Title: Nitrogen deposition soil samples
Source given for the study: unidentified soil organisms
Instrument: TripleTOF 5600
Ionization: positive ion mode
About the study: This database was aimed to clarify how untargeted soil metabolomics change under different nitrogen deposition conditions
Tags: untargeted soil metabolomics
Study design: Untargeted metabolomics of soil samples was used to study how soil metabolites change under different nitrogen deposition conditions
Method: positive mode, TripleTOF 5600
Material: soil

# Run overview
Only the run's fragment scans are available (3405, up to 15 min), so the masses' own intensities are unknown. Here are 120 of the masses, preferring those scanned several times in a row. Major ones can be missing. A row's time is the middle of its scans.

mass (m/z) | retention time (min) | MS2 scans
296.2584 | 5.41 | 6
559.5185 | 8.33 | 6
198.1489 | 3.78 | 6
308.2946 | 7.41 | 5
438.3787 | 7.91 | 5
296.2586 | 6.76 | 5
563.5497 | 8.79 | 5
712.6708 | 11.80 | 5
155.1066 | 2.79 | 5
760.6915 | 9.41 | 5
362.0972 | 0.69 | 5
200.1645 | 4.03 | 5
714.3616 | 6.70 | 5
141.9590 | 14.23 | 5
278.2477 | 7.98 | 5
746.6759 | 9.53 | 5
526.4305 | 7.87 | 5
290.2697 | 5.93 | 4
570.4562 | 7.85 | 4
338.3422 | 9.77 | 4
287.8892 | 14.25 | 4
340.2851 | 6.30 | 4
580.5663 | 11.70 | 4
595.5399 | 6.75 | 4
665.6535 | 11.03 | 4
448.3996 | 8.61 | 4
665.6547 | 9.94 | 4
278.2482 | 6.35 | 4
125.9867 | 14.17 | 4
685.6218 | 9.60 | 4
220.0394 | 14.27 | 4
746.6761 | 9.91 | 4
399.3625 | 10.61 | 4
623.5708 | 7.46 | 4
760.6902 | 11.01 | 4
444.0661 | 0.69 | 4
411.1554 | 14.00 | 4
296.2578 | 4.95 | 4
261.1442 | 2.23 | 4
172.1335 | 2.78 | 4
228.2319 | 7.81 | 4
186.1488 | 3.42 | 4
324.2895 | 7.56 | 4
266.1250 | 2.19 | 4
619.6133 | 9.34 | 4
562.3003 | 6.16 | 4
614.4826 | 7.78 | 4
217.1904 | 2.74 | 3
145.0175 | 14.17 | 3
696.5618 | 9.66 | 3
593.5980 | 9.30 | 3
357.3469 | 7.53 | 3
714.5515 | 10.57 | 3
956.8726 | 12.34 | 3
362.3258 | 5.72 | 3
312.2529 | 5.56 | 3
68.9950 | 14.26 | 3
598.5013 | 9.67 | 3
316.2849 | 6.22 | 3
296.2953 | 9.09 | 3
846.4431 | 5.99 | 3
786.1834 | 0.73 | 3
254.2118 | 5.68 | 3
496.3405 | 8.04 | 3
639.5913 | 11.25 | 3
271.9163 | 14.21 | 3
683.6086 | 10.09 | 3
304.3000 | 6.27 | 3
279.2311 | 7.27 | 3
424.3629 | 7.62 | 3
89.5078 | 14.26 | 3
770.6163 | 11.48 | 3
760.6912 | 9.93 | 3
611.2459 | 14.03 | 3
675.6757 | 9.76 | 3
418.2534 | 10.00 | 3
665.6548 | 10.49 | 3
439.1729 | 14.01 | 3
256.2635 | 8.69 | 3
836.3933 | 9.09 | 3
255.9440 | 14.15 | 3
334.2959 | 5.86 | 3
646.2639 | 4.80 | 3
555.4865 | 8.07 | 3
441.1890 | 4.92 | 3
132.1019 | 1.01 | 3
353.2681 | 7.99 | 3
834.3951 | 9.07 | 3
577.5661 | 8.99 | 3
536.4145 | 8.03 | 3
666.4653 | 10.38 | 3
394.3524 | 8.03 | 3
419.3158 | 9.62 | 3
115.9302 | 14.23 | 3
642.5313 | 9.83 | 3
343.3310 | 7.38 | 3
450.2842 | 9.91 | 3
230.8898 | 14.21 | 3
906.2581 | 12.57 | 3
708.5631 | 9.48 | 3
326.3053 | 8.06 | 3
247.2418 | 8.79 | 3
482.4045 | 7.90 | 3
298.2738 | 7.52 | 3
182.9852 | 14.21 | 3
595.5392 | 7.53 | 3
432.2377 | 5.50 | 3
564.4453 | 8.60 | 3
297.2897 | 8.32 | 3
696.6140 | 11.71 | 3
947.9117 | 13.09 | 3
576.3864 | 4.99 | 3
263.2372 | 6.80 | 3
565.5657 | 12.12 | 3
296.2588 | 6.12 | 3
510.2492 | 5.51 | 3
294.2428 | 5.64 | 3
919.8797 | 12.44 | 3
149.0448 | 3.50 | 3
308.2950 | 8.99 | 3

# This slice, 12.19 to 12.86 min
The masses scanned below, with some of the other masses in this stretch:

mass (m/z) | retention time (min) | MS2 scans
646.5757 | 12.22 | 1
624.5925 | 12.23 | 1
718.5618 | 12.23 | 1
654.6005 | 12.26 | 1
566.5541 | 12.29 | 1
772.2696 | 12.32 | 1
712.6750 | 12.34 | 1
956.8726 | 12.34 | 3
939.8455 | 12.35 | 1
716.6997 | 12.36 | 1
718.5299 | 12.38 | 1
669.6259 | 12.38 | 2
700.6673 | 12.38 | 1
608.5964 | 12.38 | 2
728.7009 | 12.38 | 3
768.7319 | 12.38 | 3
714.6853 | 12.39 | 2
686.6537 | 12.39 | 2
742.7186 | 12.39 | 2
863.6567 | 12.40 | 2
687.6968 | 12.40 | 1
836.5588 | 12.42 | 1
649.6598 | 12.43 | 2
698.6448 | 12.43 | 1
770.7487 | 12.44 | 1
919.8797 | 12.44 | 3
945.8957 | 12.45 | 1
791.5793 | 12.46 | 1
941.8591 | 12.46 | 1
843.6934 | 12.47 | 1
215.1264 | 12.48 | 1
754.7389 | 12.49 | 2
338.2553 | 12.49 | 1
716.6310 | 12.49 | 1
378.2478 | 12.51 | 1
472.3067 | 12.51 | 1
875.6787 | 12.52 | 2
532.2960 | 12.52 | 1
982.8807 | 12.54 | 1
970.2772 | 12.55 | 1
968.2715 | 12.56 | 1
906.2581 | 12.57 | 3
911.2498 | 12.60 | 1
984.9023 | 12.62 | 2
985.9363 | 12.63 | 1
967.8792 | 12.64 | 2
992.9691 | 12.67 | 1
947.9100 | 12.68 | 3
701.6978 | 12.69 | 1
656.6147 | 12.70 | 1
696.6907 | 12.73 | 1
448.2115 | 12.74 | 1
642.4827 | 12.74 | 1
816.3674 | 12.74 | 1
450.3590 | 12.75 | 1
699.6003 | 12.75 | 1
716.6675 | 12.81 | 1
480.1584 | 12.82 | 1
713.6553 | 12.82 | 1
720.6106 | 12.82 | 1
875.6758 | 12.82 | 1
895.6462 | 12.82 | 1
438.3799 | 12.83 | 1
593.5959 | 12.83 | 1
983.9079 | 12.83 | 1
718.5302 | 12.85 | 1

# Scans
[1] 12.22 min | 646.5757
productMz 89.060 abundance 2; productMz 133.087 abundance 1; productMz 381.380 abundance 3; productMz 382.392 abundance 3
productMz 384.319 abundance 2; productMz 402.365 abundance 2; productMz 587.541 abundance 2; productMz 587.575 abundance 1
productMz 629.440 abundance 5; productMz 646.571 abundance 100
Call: Ion formula C39H77NNaO4+; adduct and structure open. This ion alone may not settle the call.

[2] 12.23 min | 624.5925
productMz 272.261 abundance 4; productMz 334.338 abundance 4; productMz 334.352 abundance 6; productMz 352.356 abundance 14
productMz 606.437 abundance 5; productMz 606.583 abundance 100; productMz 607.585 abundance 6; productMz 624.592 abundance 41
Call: A weak lead: Cer 39:1;O3, C39H77NO4, [M+H]+.
Peaks:
  352.356 C23H46NO+
  606.583 C39H76NO3+ loss of H2O
  624.592 C39H78NO4+ precursor

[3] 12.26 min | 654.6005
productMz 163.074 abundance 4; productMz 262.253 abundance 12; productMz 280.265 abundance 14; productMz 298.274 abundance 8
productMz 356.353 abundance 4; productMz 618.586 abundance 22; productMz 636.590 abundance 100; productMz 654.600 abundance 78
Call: A weak lead: Cer 40:1;O4, C40H79NO5, [M+H]+.
Peaks:
  163.074 C10H11O2+
  262.253 C18H32N+
  280.265 C18H34NO+
  298.274 C18H36NO2+
  356.353 C22H46NO2+
  618.586 C40H76NO3+ loss of 2 H2O
  636.590 C40H78NO4+ loss of H2O
  654.600 C40H80NO5+ precursor

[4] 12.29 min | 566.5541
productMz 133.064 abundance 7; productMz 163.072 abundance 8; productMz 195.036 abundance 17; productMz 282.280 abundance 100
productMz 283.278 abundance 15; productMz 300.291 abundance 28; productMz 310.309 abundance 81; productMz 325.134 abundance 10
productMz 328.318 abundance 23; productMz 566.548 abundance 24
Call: Ion C36H72NO3+, likely [M+H]+ of C36H71NO3; structure open.
Structure candidates for C36H71NO3 [M+H]+, most likely first:
  N-hexadecanoyl-N-(2-hydroxyethyl)octadecanamide, CCCCCCCCCCCCCCCCCC(=O)N(CCO)C(=O)CCCCCCCCCCCCCCC, p=0.06
  CCCCCCCCCCCCCCCCCC(=O)NCCOC(=O)CCCCCCCCCCCCCCC (in silico), p=0.03
  CCCCCCCCCCCCCCCCCC(=O)OCCNC(=O)CCCCCCCCCCCCCCC (in silico), p=0.03
  not listed, p=0.88
Peaks:
  133.064 C9H9O+
  282.280 C18H36NO+
  300.291 C18H38NO2+
  310.309 C20H40NO+
  328.318 C20H42NO2+
  566.548 C36H72NO3+ precursor

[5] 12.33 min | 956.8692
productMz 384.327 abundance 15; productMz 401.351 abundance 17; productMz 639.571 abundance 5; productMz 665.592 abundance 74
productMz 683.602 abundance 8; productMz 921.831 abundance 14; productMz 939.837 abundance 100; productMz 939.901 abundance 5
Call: Mass differences fit NH3 to 939.837, H2O + NH3 to 921.831.

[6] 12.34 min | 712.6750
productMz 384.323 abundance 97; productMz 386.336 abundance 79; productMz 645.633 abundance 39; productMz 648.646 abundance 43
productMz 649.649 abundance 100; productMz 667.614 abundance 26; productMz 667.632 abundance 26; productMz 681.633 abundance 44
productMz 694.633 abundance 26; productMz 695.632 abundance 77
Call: Mass differences fit CH5N to 681.633, C2H7N to 667.614.

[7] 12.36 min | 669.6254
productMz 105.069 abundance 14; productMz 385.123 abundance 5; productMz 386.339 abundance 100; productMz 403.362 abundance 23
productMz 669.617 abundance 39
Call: [M+H]+ of C44H80N2O2; a weak lead is CCCCCCCCCCCCCCCCCC(=O)NCc1cccc(CNC(=O)CCCCCCCCCCCCCCCCC)c1 or something close to it.
Peaks:
  105.069 C8H9+
  386.339 C26H44NO+

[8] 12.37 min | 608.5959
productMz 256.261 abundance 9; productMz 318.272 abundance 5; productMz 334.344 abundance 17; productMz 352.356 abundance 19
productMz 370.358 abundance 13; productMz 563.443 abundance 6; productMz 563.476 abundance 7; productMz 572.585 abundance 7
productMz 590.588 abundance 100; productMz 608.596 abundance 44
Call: A weak lead: Cer 39:1;O2, C39H77NO3, [M+H]+.
Peaks:
  256.261 C16H34NO+
  334.344 C23H44N+
  352.356 C23H46NO+
  590.588 C39H76NO2+ loss of H2O
  608.596 C39H78NO3+ precursor

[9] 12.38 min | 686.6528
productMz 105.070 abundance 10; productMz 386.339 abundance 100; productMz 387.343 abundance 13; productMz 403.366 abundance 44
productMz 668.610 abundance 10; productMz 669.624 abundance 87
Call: Appears at about the same time as scan 7, and the two masses fit one molecule, C44H80N2O2, as [M+H]+ there and [M+NH4]+ here. The ion is then C44H84N3O2+.
Structure candidates for C44H80N2O2 [M+NH4]+, most likely first:
  CCCCCCCCCCCCCCCCCC(=O)NCc1cccc(CNC(=O)CCCCCCCCCCCCCCCCC)c1, p=0.48
  CCCCCCCCCCCCCCCCCC(=O)NCc1ccc(CNC(=O)CCCCCCCCCCCCCCCCC)cc1, p=0.03
  not listed, p=0.49
Peaks:
  105.070 C8H9+
  386.339 C26H44NO+
  403.366 C26H47N2O+
  669.624 C44H81N2O2+ loss of NH3

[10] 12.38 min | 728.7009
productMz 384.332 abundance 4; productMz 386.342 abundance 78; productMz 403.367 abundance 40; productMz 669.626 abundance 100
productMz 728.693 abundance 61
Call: Mass differences fit C3H9N to 669.626. Tentative formulas, best first: C47H90N3O2+ 0.35.

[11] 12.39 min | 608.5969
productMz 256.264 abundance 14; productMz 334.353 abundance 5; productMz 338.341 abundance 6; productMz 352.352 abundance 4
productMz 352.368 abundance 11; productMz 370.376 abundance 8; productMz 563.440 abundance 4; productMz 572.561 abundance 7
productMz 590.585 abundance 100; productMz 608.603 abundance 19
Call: Ion C39H78NO3+, likely [M+H]+ of C39H77NO3; structure open. Likely class: Sphingolipids.
Peaks:
  256.264 C16H34NO+
  338.341 C22H44NO+
  590.585 C39H76NO2+ loss of H2O
  608.603 C39H78NO3+ precursor

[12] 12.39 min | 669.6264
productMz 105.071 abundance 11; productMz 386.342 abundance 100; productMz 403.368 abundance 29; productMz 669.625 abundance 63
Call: [M+H]+ of C44H80N2O2; a weak lead is CCCCCCCCCCCCCCCCCC(=O)NCc1cccc(CNC(=O)CCCCCCCCCCCCCCCCC)c1 or something close to it.
Peaks:
  105.071 C8H9+
  386.342 C26H44NO+
  403.368 C26H47N2O+
  669.625 C44H81N2O2+ precursor

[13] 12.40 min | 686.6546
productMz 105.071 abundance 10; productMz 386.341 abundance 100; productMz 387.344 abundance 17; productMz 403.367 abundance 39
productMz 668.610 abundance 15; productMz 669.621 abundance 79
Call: Comes out with scan 7, and the two masses fit one molecule, C44H80N2O2, as [M+H]+ there and [M+NH4]+ here. The ion is then C44H84N3O2+.
Structure candidates for C44H80N2O2 [M+NH4]+, most likely first:
  CCCCCCCCCCCCCCCCCC(=O)NCc1cccc(CNC(=O)CCCCCCCCCCCCCCCCC)c1, p=0.48
  CCCCCCCCCCCCCCCCCC(=O)NCc1ccc(CNC(=O)CCCCCCCCCCCCCCCCC)cc1, p=0.03
  not listed, p=0.49
Peaks:
  105.071 C8H9+
  386.341 C26H44NO+
  403.367 C26H47N2O+

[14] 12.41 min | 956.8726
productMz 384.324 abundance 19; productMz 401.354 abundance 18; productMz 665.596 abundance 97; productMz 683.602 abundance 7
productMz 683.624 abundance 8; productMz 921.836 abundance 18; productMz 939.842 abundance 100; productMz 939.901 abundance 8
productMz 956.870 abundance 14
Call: Mass differences fit NH3 to 939.842, H2O + NH3 to 921.836.

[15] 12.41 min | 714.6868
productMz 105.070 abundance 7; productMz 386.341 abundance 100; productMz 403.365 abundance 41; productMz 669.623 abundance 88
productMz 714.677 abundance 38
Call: Tentative formulas, best first: C46H88N3O2+ 0.13.

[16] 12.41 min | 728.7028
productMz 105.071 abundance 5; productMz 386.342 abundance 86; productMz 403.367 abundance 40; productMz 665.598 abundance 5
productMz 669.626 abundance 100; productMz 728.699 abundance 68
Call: Mass differences fit C3H9N to 669.626. Tentative formulas, best first: C47H90N3O2+ 0.14.

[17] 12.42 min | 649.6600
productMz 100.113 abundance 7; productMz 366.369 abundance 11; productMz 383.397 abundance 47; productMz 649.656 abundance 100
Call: Ion C42H85N2O2+, likely [M+H]+ of C42H84N2O2; structure open.
Structure candidates for C42H84N2O2 [M+H]+, most likely first:
  N-[6-(octadecanoylamino)hexyl]octadecanamide, CCCCCCCCCCCCCCCCCC(=O)NCCCCCCNC(=O)CCCCCCCCCCCCCCCCC, p=0.57
  not listed, p=0.43
Peaks:
  100.113 C6H14N+
  383.397 C24H51N2O+
  649.656 C42H85N2O2+ precursor

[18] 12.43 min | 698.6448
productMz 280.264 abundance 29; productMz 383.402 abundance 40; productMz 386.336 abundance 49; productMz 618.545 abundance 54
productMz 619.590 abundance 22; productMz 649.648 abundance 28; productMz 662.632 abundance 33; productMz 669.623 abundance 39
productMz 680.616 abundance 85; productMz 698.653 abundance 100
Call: Not annotated.

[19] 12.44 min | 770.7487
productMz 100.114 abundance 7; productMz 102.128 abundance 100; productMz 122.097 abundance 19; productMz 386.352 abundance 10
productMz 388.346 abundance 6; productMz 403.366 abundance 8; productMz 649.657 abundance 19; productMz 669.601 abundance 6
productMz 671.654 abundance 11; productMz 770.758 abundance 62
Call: Fragments with one fitting formula: 122.097 C8H12N+, 102.128 C6H16N+.

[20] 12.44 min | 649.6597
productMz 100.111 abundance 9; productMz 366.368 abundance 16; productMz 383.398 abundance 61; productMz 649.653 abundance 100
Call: Ion C42H85N2O2+, likely [M+H]+ of C42H84N2O2; structure open.
Structure candidates for C42H84N2O2 [M+H]+, most likely first:
  N-[6-(octadecanoylamino)hexyl]octadecanamide, CCCCCCCCCCCCCCCCCC(=O)NCCCCCCNC(=O)CCCCCCCCCCCCCCCCC, p=0.57
  not listed, p=0.43
Peaks:
  100.111 C6H14N+
  383.398 C24H51N2O+
  649.653 C42H85N2O2+ precursor

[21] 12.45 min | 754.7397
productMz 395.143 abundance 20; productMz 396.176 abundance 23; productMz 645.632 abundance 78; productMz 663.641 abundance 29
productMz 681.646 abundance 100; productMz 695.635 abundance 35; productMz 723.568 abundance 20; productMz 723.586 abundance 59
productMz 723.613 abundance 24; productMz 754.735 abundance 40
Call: Unassigned.

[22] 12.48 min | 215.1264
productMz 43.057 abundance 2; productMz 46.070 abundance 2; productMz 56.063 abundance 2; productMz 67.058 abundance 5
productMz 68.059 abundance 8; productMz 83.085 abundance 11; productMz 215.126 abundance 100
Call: Mass differences fit C5H8O4 to 83.085. Fragments with one fitting formula: 83.085 C6H11+.

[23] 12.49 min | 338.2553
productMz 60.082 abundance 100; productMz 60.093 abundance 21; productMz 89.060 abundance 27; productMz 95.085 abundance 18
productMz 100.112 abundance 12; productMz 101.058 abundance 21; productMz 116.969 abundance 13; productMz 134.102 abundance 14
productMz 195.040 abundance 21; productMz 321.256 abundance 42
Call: Fragments with one fitting formula: 100.112 C6H14N+, 89.060 C4H9O2+, 60.082 C3H10N+.

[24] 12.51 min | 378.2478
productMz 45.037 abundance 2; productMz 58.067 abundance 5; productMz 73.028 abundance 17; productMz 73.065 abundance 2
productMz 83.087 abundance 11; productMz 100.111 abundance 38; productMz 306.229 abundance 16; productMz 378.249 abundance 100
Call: Tentative formulas, best first: C18H36NO7+ 0.70. If C18H36NO7+: assigned ions: 306.229 C15H32NO5+, 83.087 C6H11+, 73.065 C4H9O+, 73.028 C3H5O2+.

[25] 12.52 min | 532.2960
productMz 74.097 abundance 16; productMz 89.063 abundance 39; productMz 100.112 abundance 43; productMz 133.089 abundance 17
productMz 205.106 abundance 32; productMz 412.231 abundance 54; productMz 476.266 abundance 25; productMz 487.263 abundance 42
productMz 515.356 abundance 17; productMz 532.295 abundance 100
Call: Tentative composition C35H38N3O2+.

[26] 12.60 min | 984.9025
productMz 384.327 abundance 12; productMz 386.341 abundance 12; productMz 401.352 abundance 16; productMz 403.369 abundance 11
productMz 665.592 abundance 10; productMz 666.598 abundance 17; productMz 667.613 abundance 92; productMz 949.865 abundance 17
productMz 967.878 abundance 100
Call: Mass differences fit NH3 to 967.878, H2O + NH3 to 949.865.

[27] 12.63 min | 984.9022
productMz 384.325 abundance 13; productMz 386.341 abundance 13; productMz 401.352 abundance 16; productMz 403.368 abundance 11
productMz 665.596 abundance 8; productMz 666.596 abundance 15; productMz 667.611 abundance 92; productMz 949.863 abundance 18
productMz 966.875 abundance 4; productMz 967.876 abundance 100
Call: Mass differences fit NH3 to 967.876, H2O + NH3 to 949.863.

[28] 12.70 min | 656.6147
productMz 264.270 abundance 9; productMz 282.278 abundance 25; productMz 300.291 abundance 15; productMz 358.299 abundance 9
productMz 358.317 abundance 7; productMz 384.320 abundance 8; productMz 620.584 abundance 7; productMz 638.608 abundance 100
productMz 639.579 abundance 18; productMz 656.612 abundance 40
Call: Likely the lipid Cer 40:0;O4 (C40H81NO5, [M+H]+). This scan alone may not settle the call.
Peaks:
  264.270 C18H34N+
  282.278 C18H36NO+
  300.291 C18H38NO2+
  638.608 C40H80NO4+ loss of H2O
  656.612 C40H82NO5+ precursor

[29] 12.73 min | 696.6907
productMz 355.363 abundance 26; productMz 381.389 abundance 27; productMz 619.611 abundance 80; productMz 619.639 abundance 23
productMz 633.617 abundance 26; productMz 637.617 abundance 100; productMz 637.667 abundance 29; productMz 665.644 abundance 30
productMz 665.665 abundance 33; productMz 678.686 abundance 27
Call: Mass differences fit CH5N to 665.644, C3H9N to 637.617.

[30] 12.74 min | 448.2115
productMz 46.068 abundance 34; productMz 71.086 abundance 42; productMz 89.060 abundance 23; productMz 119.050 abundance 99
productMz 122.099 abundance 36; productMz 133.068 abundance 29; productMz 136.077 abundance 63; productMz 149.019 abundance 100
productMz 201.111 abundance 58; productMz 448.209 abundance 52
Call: Fragments with one fitting formula: 89.060 C4H9O2+, 71.086 C5H11+.

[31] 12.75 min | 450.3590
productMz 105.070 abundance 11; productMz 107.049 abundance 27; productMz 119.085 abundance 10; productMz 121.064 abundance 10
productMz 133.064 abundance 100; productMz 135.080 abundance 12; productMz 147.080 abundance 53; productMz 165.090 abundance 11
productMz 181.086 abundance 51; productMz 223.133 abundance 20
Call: Tentative composition C27H48NO4+.
Peaks:
  105.070 C8H9+
  107.049 C7H7O+
  119.085 C9H11+
  121.064 C8H9O+
  133.064 C9H9O+
  135.080 C9H11O+
  147.080 C10H11O+
  165.090 C10H13O2+
  181.086 C10H13O3+
  223.133 C13H19O3+

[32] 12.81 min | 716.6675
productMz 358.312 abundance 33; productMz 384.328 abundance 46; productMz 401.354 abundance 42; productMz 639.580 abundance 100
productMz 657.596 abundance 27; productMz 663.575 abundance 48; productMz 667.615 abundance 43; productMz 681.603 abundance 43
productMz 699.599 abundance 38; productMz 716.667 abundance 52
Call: Mass differences fit C3H9N to 657.596.

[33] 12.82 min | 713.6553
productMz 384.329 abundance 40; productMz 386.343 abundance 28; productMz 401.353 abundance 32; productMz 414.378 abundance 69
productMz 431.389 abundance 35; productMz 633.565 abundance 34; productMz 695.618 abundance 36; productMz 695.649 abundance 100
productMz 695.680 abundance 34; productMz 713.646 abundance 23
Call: Mass differences fit H2O to 695.649. Tentative formulas, best first: C46H85N2O3+ 0.61. Top candidate: [M+H]+ of C46H84N2O3. If C46H85N2O3+: fragments: 695.649 C46H83N2O2+, 431.389 C29H51O2+, 401.353 C26H45N2O+, 386.343 C26H44NO+, 384.329 C26H42NO+.

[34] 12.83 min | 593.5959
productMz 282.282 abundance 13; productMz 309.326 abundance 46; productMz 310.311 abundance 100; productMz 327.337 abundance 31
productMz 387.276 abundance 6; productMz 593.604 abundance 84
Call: Tentative formulas, best first: C38H77N2O2+ 0.79. Top candidate: [M+H]+ of C38H76N2O2. If C38H77N2O2+: peaks explained: 327.337 C20H43N2O+, 310.311 C20H40NO+, 309.326 C20H41N2+, 282.282 C18H36NO+.

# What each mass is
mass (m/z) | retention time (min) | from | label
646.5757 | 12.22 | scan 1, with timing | probably [M+Na]+ of the molecule that gives 624.5925 (tentatively Cer 39:1;O3)
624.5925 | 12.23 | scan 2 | tentatively Cer 39:1;O3, C39H77NO4 [M+H]+
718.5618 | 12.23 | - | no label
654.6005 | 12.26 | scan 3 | tentatively Cer 40:1;O4, C40H79NO5 [M+H]+
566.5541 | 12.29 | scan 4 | probably C36H71NO3 [M+H]+
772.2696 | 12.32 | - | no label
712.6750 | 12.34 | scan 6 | no label
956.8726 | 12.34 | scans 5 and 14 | no label
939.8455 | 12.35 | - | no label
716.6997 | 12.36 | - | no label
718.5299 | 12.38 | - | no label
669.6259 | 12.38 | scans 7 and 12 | tentatively CCCCCCCCCCCCCCCCCC(=O)NCc1cccc(CNC(=O)CCCCCCCCCCCCCCCCC)c1 or an isomer, C44H80N2O2 [M+H]+, usually a lab contaminant
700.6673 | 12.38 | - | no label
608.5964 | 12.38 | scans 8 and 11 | tentatively Cer 39:1;O2, C39H77NO3 [M+H]+
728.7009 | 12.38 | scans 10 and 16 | no label
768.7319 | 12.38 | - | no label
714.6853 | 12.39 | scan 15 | no label
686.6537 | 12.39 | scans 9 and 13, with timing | probably [M+NH4]+ of the molecule that gives 669.6259 (C44H80N2O2), usually a lab contaminant
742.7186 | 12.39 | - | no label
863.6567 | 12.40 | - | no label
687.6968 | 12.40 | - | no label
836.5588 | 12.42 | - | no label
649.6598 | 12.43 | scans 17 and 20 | probably C42H84N2O2 [M+H]+
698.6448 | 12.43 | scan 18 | no label
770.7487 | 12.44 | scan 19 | no label
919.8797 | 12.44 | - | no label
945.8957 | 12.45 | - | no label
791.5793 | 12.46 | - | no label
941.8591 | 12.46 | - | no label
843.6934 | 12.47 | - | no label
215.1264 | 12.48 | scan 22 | no label
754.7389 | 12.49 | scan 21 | no label
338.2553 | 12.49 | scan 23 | no label
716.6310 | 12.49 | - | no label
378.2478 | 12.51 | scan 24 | no label
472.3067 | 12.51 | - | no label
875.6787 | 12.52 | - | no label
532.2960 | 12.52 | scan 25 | tentatively C35H38N3O2+
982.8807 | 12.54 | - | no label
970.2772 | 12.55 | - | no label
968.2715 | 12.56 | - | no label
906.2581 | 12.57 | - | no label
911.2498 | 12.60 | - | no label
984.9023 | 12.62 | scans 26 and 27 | no label
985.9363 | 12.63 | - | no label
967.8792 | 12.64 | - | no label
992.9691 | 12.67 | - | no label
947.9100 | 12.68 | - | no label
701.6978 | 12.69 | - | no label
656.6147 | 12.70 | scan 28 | likely Cer 40:0;O4, C40H81NO5 [M+H]+
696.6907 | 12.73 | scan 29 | no label
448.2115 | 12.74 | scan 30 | no label
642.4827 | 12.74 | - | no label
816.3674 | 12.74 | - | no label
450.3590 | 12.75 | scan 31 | tentatively C27H48NO4+
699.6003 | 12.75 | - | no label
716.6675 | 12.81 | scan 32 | no label
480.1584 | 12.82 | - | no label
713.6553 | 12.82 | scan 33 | no label
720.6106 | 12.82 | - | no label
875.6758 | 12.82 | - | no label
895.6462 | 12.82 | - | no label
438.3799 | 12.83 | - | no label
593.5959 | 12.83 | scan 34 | no label
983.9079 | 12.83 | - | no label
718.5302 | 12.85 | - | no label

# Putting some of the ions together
- At 12.23 min, 2 masses probably come from one molecule, tentatively Cer 39:1;O3 (C39H77NO4): 624.5925 [M+H]+ and 646.5757 [M+Na]+.
- At 12.38 min, 2 masses probably come from one molecule, tentatively CCCCCCCCCCCCCCCCCC(=O)NCc1cccc(CNC(=O)CCCCCCCCCCCCCCCCC)c1 or an isomer (C44H80N2O2), usually a lab contaminant: 669.6259 [M+H]+ and 686.6537 [M+NH4]+.